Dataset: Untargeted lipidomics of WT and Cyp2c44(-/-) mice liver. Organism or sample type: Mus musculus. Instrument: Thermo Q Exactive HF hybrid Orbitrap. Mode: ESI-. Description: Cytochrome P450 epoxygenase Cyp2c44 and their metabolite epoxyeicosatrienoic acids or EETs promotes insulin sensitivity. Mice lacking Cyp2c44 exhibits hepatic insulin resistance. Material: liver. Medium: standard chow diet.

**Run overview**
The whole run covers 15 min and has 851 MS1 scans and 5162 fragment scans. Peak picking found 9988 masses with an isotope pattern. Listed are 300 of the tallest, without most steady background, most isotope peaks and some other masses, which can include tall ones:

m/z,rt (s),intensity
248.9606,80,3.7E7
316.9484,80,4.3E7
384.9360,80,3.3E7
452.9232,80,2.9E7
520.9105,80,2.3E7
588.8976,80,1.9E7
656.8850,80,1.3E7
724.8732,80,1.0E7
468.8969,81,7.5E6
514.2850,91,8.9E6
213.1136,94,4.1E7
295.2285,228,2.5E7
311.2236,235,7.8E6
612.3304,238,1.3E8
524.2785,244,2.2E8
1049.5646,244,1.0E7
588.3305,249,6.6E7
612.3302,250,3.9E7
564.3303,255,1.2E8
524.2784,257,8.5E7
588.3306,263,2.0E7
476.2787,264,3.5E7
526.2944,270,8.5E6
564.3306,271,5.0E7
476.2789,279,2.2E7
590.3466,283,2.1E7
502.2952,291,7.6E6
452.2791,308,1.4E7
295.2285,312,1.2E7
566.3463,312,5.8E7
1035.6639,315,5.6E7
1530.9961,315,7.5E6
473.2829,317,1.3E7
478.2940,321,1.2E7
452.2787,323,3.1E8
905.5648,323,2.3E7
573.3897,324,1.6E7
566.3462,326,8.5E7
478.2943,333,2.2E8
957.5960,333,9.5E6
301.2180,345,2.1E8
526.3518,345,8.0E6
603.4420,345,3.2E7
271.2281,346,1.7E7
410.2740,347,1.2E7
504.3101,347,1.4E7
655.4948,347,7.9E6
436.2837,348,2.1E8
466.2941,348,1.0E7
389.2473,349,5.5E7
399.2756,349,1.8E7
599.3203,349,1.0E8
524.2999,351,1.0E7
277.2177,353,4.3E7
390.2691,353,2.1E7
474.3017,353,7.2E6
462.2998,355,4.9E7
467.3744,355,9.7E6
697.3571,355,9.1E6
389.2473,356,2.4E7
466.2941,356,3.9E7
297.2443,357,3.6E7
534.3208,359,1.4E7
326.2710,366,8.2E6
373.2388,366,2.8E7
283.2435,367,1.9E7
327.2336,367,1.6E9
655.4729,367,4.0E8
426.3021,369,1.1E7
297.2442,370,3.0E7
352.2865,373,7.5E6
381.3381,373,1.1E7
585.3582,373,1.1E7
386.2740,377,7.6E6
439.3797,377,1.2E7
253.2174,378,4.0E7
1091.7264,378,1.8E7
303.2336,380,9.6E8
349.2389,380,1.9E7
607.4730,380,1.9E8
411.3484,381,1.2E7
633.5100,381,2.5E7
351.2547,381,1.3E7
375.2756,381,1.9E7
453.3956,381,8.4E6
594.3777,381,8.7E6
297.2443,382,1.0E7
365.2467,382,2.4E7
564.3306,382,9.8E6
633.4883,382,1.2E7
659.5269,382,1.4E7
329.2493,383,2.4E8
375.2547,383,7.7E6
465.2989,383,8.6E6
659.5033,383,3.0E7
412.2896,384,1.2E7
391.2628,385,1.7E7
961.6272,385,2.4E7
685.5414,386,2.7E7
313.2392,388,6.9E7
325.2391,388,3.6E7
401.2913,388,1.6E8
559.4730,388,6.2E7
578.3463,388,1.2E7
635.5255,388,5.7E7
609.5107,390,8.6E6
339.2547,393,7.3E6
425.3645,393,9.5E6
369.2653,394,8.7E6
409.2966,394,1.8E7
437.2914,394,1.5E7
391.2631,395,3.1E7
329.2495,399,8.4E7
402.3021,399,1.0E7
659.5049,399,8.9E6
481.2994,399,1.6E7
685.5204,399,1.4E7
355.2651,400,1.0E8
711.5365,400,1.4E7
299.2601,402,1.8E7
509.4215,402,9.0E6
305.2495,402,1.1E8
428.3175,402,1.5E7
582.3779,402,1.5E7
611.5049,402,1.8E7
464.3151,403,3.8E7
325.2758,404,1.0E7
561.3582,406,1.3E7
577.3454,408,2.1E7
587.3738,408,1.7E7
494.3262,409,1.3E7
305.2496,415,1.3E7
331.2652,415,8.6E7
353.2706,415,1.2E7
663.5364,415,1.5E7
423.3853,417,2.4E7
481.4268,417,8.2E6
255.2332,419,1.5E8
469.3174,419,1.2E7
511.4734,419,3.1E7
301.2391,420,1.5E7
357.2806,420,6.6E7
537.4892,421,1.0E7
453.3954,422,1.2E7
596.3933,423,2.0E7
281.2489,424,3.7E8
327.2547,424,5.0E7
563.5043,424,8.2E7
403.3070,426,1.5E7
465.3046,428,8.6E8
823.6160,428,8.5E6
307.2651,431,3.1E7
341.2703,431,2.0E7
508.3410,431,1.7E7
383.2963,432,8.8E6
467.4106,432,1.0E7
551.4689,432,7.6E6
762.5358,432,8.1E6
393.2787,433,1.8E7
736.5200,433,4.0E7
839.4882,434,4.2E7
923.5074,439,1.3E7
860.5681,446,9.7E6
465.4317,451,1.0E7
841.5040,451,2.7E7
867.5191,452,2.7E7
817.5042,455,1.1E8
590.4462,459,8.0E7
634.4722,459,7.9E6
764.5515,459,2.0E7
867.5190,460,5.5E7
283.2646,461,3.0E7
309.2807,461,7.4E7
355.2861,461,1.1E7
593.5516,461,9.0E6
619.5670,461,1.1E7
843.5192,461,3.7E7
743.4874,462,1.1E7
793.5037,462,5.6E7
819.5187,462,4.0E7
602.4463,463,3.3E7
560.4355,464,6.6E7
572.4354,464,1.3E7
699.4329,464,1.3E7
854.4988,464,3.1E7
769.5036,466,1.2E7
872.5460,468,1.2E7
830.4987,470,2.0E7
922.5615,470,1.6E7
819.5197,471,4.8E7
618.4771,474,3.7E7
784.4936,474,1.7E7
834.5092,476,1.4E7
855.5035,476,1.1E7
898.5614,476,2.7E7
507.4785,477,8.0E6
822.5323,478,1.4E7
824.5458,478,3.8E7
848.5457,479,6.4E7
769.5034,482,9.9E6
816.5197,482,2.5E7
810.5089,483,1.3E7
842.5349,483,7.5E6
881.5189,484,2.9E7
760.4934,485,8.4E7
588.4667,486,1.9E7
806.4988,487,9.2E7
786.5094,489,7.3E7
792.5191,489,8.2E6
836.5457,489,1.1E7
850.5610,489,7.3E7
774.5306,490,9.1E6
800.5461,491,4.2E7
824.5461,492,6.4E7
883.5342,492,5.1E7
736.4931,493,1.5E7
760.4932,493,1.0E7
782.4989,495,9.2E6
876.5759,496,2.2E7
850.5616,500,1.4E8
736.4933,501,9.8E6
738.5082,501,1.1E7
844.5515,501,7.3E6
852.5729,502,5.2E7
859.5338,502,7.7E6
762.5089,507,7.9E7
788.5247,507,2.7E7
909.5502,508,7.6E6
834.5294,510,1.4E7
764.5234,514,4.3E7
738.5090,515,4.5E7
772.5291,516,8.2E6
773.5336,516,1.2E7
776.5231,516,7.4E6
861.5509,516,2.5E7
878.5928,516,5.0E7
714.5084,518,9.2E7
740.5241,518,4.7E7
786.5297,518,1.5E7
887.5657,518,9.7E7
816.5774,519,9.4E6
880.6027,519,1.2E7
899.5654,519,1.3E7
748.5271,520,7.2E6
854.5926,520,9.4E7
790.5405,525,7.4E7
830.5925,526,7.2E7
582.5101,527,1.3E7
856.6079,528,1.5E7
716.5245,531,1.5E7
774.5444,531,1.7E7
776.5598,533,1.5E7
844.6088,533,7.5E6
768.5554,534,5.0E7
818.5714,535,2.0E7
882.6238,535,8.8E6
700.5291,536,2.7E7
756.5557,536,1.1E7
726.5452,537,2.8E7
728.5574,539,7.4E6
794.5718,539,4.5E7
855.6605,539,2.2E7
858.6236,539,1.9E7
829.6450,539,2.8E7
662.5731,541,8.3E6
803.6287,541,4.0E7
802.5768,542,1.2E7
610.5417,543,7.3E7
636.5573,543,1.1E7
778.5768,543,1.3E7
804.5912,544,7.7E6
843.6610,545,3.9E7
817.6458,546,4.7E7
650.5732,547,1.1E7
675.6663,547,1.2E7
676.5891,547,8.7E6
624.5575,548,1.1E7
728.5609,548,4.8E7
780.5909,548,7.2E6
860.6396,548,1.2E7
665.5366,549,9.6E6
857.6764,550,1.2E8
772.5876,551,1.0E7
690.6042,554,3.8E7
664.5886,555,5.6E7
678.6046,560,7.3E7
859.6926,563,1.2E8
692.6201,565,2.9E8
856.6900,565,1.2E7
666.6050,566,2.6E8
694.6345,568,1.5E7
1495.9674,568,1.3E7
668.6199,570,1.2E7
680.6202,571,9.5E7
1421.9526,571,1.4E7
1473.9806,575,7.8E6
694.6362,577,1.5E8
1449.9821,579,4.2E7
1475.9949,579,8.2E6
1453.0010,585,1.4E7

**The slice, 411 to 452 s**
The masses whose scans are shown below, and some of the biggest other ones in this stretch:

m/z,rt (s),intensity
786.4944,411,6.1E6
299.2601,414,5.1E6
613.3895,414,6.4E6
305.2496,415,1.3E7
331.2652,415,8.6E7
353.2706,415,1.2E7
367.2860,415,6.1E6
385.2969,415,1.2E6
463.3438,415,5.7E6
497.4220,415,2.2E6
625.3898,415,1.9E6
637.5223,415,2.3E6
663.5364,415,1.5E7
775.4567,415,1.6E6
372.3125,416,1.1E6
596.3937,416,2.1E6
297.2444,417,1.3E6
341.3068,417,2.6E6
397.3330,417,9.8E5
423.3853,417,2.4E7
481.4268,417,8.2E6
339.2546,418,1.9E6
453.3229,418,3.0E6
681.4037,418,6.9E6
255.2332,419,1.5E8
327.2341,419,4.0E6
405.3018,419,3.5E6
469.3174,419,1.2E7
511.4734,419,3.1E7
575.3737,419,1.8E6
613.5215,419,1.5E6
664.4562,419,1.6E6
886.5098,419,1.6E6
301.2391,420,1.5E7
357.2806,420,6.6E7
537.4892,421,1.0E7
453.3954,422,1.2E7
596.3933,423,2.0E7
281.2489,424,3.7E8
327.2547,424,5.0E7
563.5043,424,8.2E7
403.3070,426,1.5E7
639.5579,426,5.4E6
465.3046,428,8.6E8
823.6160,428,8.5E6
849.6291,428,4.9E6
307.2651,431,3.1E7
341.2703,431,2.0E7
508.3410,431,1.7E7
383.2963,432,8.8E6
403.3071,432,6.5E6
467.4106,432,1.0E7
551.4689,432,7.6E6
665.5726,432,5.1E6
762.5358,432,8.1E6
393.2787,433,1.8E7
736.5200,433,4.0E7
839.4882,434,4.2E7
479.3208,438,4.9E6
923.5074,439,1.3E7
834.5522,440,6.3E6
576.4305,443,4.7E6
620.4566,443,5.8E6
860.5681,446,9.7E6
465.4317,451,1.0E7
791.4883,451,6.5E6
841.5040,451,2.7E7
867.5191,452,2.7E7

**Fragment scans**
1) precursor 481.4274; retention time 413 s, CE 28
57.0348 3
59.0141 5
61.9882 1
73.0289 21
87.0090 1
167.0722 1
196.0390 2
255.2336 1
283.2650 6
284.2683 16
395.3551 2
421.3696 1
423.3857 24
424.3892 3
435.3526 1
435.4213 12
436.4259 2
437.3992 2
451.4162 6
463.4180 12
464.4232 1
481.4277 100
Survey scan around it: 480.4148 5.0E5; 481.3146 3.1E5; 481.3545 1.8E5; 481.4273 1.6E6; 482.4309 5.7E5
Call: Composition C30H57O4-; not identified further. Estimated probability 0.95.
Fragment ions:
m/z 481.4277 C30H57O4- (precursor)
m/z 463.4180 C30H55O3- loss of H2O
m/z 451.4162 C29H55O3- loss of CH2O
m/z 437.3992 C28H53O3- loss of C2H4O
m/z 435.4213 C29H55O2- loss of CH2O2
m/z 423.3857 C27H51O3- loss of C3H6O
m/z 421.3696 C27H49O3- loss of C3H8O
m/z 395.3551 C25H47O3- loss of C5H10O
m/z 283.2650 C18H35O2-
m/z 255.2336 C16H31O2-
m/z 87.0090 C3H3O3-
m/z 73.0289 C3H5O2-
m/z 59.0141 C2H3O2-
m/z 57.0348 C3H5O-

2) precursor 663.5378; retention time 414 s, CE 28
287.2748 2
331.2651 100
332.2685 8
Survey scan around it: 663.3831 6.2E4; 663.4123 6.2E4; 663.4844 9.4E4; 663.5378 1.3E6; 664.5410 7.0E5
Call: Composition C44H71O4-; not identified further. Estimated probability 0.98. Class: Fatty Acyls.
Fragment ions:
m/z 331.2651 C22H35O2-

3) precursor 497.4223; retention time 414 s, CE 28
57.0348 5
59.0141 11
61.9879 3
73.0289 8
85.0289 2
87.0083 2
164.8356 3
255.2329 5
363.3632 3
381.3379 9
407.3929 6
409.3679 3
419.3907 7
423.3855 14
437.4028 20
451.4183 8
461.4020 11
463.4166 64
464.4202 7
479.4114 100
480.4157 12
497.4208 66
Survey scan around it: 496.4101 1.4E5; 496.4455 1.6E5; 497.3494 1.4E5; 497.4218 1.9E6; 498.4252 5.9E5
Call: Composition C30H57O5-; not identified further. Estimated probability 1.00.
Fragment ions:
m/z 497.4208 C30H57O5- (precursor)
m/z 479.4114 C30H55O4- loss of H2O
m/z 461.4020 C30H53O3- loss of 2 H2O
m/z 451.4183 C29H55O3- loss of CH2O2
m/z 423.3855 C27H51O3- loss of C3H6O2
m/z 419.3907 C28H51O2- loss of C2H6O3
m/z 381.3379 C24H45O3-
m/z 255.2329 C16H31O2-
m/z 73.0289 C3H5O2-
m/z 59.0141 C2H3O2-
m/z 57.0348 C3H5O-

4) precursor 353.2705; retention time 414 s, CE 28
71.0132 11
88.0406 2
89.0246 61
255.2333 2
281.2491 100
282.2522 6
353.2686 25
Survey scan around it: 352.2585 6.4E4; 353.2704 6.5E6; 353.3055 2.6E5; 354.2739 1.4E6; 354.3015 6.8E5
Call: Composition C21H37O4-; not identified further. Estimated probability 1.00. Class: Fatty Acyls.
Fragment ions:
m/z 353.2686 C21H37O4- (precursor)
m/z 281.2491 C18H33O2- loss of C3H4O2
m/z 89.0246 C3H5O3-
m/z 71.0132 C3H3O2-

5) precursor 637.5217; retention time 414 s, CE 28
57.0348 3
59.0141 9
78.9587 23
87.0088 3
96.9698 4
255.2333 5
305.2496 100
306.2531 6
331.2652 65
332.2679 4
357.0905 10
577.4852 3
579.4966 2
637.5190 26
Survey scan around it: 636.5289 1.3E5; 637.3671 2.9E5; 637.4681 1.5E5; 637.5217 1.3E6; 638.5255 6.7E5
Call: Composition C42H69O4-; not identified further. Estimated probability 0.98.
Fragment ions:
m/z 637.5190 C42H69O4- (precursor)
m/z 331.2652 C22H35O2-
m/z 305.2496 C20H33O2-
m/z 255.2333 C16H31O2-
m/z 59.0141 C2H3O2-

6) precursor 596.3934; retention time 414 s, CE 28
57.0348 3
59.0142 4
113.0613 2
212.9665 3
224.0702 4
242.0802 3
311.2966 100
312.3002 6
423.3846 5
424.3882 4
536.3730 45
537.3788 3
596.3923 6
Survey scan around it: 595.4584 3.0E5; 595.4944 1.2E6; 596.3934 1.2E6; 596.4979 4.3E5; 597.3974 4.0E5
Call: lysophosphatidylcholine; LPC 20:0; C28H58NO7P; [M+HCOO]-.
Fragment ions:
m/z 596.3923 C29H59NO9P- (precursor)
m/z 536.3730 C27H55NO7P- loss of C2H4O2
m/z 423.3846 C27H51O3-
m/z 311.2966 C20H39O2-
m/z 224.0702 C7H15NO5P-
m/z 59.0142 C2H3O2-

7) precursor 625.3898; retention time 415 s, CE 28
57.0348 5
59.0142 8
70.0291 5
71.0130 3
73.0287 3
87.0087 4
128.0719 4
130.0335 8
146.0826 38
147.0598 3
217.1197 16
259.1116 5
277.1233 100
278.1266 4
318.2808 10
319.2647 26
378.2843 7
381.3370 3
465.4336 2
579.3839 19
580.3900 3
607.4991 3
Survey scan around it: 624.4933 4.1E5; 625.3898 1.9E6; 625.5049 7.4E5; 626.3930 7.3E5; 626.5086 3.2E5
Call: Neutral losses: CH2O2 to 579.3839. Fragments with one fitting formula: 146.0826 C6H12NO3-, 59.0142 C2H3O2-.

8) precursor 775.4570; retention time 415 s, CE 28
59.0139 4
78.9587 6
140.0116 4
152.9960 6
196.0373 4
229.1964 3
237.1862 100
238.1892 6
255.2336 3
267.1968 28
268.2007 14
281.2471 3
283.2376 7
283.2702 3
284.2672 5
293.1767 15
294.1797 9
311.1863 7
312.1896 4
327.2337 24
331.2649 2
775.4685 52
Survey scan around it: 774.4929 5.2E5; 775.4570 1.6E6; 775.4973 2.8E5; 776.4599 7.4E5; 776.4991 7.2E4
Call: Level 3: PG 15:2_22:6 | C43H69O10P | [M-H]-. Double-bond positions are not determined.
Fragment ions:
m/z 327.2337 C22H31O2-
m/z 311.1863 C17H27O5-
m/z 293.1767 C17H25O4-
m/z 267.1968 C16H27O3-
m/z 237.1862 C15H25O2-
m/z 152.9960 C3H6O5P-
m/z 78.9587 O3P-

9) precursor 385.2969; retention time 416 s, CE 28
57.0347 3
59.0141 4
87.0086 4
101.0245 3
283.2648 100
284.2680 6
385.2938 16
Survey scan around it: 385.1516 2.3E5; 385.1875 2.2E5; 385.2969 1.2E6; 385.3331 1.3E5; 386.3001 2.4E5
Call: Composition C22H41O5-; not identified further. Estimated probability 0.90. Class: Fatty Acyls.
Fragment ions:
m/z 385.2938 C22H41O5- (precursor)
m/z 283.2648 C18H35O2-
m/z 59.0141 C2H3O2-

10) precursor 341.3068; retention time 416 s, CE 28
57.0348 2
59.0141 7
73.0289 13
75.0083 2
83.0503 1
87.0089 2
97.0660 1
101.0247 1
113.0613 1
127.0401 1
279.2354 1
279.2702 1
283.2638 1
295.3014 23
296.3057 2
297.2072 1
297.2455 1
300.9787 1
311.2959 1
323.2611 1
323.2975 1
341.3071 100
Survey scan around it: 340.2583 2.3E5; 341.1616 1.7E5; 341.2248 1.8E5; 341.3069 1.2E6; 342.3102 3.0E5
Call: Composition C21H41O3-; not identified further. Estimated probability 1.00.
Fragment ions:
m/z 341.3071 C21H41O3- (precursor)
m/z 295.3014 C20H39O- loss of CH2O2
m/z 101.0247 C4H5O3-
m/z 87.0089 C3H3O3-
m/z 75.0083 C2H3O3-
m/z 73.0289 C3H5O2-
m/z 59.0141 C2H3O2-
m/z 57.0348 C3H5O-

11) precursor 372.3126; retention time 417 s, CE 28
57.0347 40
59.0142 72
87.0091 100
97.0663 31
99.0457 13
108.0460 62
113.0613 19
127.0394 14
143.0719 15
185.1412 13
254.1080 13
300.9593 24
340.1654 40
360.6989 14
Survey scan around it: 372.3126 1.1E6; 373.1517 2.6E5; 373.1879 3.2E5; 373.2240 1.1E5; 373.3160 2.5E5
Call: Composition C21H42NO4-; not identified further. Estimated probability 0.94.
Fragment ions:
m/z 143.0719 C7H11O3-
m/z 127.0394 C6H7O3-
m/z 113.0613 C6H9O2-
m/z 108.0460 C6H6NO-
m/z 99.0457 C5H7O2-
m/z 97.0663 C6H9O-
m/z 87.0091 C3H3O3-
m/z 59.0142 C2H3O2-
m/z 57.0347 C3H5O-

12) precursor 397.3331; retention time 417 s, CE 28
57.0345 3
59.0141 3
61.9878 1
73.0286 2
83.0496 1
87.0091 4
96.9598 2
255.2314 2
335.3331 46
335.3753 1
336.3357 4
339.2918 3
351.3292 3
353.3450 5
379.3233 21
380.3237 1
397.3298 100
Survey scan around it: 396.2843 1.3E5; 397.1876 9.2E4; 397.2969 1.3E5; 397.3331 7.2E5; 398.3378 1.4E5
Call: Neutral losses: H2O to 379.3233. Ranked ion formulas (unconfirmed): C24H45O4-, score 0.97. If C24H45O4-: fragment formulas: 379.3233 C24H43O3-, 339.2918 C21H39O3-, 335.3331 C23H43O-, 87.0091 C3H3O3-, 59.0141 C2H3O2-, 57.0345 C3H5O-.

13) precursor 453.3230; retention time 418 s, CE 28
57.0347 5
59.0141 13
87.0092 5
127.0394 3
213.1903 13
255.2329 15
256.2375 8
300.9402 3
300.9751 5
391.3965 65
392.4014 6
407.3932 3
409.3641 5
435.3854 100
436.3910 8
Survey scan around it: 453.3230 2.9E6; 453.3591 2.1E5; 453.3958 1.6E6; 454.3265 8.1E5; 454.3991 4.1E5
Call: Fragments with one fitting formula: 87.0092 C3H3O3-, 59.0141 C2H3O2-.

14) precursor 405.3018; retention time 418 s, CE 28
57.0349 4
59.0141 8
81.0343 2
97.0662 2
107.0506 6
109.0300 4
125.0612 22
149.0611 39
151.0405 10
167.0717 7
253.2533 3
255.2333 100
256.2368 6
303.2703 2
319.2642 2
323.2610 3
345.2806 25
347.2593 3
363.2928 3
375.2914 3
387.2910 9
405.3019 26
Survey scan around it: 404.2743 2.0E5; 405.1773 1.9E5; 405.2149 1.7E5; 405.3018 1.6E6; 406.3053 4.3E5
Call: Composition C25H41O4-; not identified further. Estimated probability 0.99.
Fragment ions:
m/z 405.3019 C25H41O4- (precursor)
m/z 387.2910 C25H39O3- loss of H2O
m/z 345.2806 C23H37O2- loss of C2H4O2
m/z 255.2333 C16H31O2-
m/z 167.0717 C9H11O3-
m/z 151.0405 C8H7O3-
m/z 149.0611 C9H9O2-
m/z 125.0612 C7H9O2-
m/z 109.0300 C6H5O2-
m/z 107.0506 C7H7O-
m/z 59.0141 C2H3O2-

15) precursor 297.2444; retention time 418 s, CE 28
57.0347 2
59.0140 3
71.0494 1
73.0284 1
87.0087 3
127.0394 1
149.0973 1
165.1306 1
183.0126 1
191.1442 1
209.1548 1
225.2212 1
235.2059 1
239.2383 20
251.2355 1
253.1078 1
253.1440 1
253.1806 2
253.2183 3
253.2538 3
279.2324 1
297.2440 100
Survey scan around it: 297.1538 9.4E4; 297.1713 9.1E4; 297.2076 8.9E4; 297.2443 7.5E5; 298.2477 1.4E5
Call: Composition C18H33O3-; not identified further. Estimated probability 0.99.
Fragment ions:
m/z 297.2440 C18H33O3- (precursor)
m/z 279.2324 C18H31O2- loss of H2O
m/z 253.2538 C17H33O- loss of CO2
m/z 253.2183 C16H29O2- loss of C2H4O
m/z 253.1806 C15H25O3- loss of C3H8
m/z 239.2383 C16H31O- loss of C2H2O2
m/z 209.1548 C13H21O2- loss of C5H12O
m/z 127.0394 C6H7O3-
m/z 87.0087 C3H3O3-
m/z 71.0494 C4H7O-
m/z 59.0140 C2H3O2-
m/z 57.0347 C3H5O-

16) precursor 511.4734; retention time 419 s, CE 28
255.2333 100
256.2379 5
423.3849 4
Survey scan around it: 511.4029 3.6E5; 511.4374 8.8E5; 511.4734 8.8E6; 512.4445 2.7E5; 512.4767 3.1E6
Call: Composition C32H63O4-; not identified further. Estimated probability 0.99.
Fragment ions:
m/z 423.3849 C27H51O3- loss of C5H12O
m/z 255.2333 C16H31O2-

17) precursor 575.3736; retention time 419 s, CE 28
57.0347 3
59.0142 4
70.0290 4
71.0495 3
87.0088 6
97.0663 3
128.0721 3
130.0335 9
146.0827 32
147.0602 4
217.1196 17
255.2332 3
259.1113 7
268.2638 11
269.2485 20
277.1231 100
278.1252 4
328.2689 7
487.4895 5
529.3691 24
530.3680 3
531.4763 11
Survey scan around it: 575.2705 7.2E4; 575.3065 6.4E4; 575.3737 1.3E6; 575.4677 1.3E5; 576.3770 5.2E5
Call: Composition C29H55N2O7S-; not identified further. Estimated probability 0.96. Class: Fatty Acyls.
Fragment ions:
m/z 529.3691 C28H53N2O5S- loss of CH2O2
m/z 328.2689 C19H38NOS-
m/z 269.2485 C17H33O2-
m/z 217.1196 C9H17N2O4-
m/z 147.0602 C5H11N2OS-
m/z 146.0827 C6H12NO3-
m/z 130.0335 C5H8NOS-
m/z 87.0088 C3H3O3-

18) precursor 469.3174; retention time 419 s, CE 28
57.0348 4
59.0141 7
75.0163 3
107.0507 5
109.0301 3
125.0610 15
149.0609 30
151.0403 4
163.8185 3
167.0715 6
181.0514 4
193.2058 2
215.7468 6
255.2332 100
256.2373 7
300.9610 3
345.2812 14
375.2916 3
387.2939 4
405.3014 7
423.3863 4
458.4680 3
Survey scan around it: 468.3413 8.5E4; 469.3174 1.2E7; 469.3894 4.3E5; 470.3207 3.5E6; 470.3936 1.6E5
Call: Composition C26H45O7-; not identified further. Estimated probability 0.99.
Fragment ions:
m/z 405.3014 C25H41O4- loss of CH2O2 + H2O
m/z 345.2812 C23H37O2-
m/z 255.2332 C16H31O2-
m/z 181.0514 C9H9O4-
m/z 167.0715 C9H11O3-
m/z 149.0609 C9H9O2-
m/z 125.0610 C7H9O2-
m/z 107.0507 C7H7O-
m/z 59.0141 C2H3O2-
m/z 57.0348 C3H5O-

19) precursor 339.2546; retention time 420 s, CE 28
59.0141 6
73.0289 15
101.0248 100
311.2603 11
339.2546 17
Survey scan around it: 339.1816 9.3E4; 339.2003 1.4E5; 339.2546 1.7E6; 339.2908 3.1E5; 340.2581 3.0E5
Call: Composition C20H35O4-; not identified further. Estimated probability 0.97.
Fragment ions:
m/z 339.2546 C20H35O4- (precursor)
m/z 311.2603 C19H35O3- loss of CO
m/z 101.0248 C4H5O3-
m/z 73.0289 C3H5O2-
m/z 59.0141 C2H3O2-

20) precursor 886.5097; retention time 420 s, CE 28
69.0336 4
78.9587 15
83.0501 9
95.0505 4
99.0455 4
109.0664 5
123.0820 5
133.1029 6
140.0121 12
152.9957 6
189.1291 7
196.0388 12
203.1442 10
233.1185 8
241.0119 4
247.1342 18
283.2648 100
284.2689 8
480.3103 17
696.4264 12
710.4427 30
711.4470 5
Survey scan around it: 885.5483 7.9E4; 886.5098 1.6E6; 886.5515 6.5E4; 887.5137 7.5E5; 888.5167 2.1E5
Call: Best ion formula, uncertain: C45H77NO14P-. Estimated probability 0.57.
Fragment ions:
m/z 710.4427 C38H65NO9P-
m/z 696.4264 C37H63NO9P-
m/z 480.3103 C23H47NO7P-
m/z 283.2648 C18H35O2-
m/z 247.1342 C15H19O3-
m/z 233.1185 C14H17O3-
m/z 203.1442 C14H19O-
m/z 196.0388 C5H11NO5P-
m/z 189.1291 C13H17O-
m/z 152.9957 C3H6O5P-
m/z 140.0121 C2H7NO4P-
m/z 133.1029 C10H13-
m/z 123.0820 C8H11O-
m/z 109.0664 C7H9O-
m/z 83.0501 C5H7O-
m/z 78.9587 O3P-

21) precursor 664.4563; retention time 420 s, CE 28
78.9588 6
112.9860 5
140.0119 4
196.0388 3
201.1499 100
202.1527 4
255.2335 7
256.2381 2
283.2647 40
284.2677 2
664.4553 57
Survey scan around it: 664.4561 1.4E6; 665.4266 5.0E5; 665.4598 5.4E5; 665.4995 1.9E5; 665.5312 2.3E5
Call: Composition C34H67NO9P-; not identified further. Estimated probability 0.94.
Fragment ions:
m/z 664.4553 C34H67NO9P- (precursor)
m/z 283.2647 C18H35O2-
m/z 255.2335 C16H31O2-
m/z 201.1499 C11H21O3-
m/z 140.0119 C2H7NO4P-
m/z 78.9588 O3P-

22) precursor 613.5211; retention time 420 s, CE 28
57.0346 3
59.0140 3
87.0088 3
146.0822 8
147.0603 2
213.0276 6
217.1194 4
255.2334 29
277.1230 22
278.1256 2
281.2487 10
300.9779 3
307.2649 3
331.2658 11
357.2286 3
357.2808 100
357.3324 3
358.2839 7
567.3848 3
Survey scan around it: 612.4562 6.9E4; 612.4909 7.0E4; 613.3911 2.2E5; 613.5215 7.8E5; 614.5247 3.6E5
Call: Composition C40H69O4-; not identified further. Estimated probability 0.97.
Fragment ions:
m/z 357.2808 C24H37O2-
m/z 331.2658 C22H35O2-
m/z 281.2487 C18H33O2-
m/z 255.2334 C16H31O2-

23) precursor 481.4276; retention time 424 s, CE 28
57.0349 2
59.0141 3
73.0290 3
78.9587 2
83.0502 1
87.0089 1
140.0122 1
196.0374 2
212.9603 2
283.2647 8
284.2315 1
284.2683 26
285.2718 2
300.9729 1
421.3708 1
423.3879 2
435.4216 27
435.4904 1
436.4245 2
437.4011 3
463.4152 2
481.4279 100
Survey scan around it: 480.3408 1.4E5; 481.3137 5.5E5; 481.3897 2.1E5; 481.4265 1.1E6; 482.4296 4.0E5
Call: Composition C30H57O4-; not identified further. Estimated probability 0.99.
Fragment ions:
m/z 481.4279 C30H57O4- (precursor)
m/z 463.4152 C30H55O3- loss of H2O
m/z 437.4011 C28H53O3- loss of C2H4O
m/z 435.4216 C29H55O2- loss of CH2O2
m/z 421.3708 C27H49O3- loss of C3H8O
m/z 283.2647 C18H35O2-
m/z 87.0089 C3H3O3-
m/z 83.0502 C5H7O-
m/z 73.0290 C3H5O2-
m/z 59.0141 C2H3O2-
m/z 57.0349 C3H5O-

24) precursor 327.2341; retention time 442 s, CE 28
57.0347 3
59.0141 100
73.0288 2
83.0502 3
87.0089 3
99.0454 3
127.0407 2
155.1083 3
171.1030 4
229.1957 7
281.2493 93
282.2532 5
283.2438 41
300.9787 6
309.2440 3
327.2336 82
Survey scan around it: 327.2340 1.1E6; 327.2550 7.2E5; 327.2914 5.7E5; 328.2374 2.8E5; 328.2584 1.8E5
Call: Composition C22H31O2-; not identified further. Estimated probability 0.99. Class: Fatty Acyls. Possibly formed in the source.
Fragment ions:
m/z 327.2336 C22H31O2- (precursor)
m/z 283.2438 C21H31- loss of CO2
m/z 229.1957 C17H25- loss of C5H6O2
m/z 59.0141 C2H3O2-

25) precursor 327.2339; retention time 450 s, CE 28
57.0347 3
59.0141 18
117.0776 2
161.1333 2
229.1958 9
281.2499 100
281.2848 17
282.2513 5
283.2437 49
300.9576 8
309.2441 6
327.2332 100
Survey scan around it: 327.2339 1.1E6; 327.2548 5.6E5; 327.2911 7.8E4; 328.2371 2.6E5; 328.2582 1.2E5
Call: Composition C22H31O2-; not identified further.

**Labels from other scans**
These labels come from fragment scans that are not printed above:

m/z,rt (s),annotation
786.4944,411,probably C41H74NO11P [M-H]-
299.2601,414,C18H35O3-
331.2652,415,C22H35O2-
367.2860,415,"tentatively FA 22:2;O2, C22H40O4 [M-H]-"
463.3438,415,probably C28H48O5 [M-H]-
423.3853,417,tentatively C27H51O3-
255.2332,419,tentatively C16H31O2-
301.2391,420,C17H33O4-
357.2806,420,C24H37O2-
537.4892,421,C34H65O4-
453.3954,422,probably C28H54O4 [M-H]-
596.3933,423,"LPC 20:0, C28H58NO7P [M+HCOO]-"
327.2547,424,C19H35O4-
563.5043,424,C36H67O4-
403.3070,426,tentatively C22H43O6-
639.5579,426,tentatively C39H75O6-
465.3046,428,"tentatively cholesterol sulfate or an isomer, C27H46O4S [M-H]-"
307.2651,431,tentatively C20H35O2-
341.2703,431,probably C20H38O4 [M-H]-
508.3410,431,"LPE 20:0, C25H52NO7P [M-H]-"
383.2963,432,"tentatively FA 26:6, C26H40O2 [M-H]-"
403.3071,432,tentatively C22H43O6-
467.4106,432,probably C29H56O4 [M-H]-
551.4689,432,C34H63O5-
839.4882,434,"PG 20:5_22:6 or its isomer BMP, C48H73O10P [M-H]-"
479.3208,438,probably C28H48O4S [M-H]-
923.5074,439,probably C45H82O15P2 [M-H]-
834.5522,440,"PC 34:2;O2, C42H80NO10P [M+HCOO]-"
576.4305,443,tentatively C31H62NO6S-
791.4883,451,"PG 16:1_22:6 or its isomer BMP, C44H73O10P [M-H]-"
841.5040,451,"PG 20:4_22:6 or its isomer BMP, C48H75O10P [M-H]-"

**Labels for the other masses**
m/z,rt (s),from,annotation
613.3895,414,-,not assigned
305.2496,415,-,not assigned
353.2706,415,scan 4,C21H37O4-
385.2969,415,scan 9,C22H41O5-
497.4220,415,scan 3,C30H57O5-
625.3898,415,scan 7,not assigned
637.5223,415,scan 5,C42H69O4-
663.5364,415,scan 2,C44H71O4-
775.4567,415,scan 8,"PG 15:2_22:6 or its isomer BMP, C43H69O10P [M-H]-"
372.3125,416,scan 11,C21H42NO4-
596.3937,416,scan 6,"LPC 20:0, C28H58NO7P [M+HCOO]-"
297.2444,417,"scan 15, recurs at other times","C18H33O3- (perhaps background, or a peak's tail)"
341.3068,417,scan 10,C21H41O3-
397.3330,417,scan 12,not assigned
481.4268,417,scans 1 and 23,C30H57O4-
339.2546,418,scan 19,C20H35O4-
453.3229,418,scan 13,not assigned
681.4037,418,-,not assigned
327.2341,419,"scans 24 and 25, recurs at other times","C22H31O2- (perhaps background, or a peak's tail)"
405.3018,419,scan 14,C25H41O4-
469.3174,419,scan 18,C26H45O7-
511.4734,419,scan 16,C32H63O4-
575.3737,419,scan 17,C29H55N2O7S-
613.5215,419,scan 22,C40H69O4-
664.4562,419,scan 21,C34H67NO9P-
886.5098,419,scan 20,tentatively C45H77NO14P-
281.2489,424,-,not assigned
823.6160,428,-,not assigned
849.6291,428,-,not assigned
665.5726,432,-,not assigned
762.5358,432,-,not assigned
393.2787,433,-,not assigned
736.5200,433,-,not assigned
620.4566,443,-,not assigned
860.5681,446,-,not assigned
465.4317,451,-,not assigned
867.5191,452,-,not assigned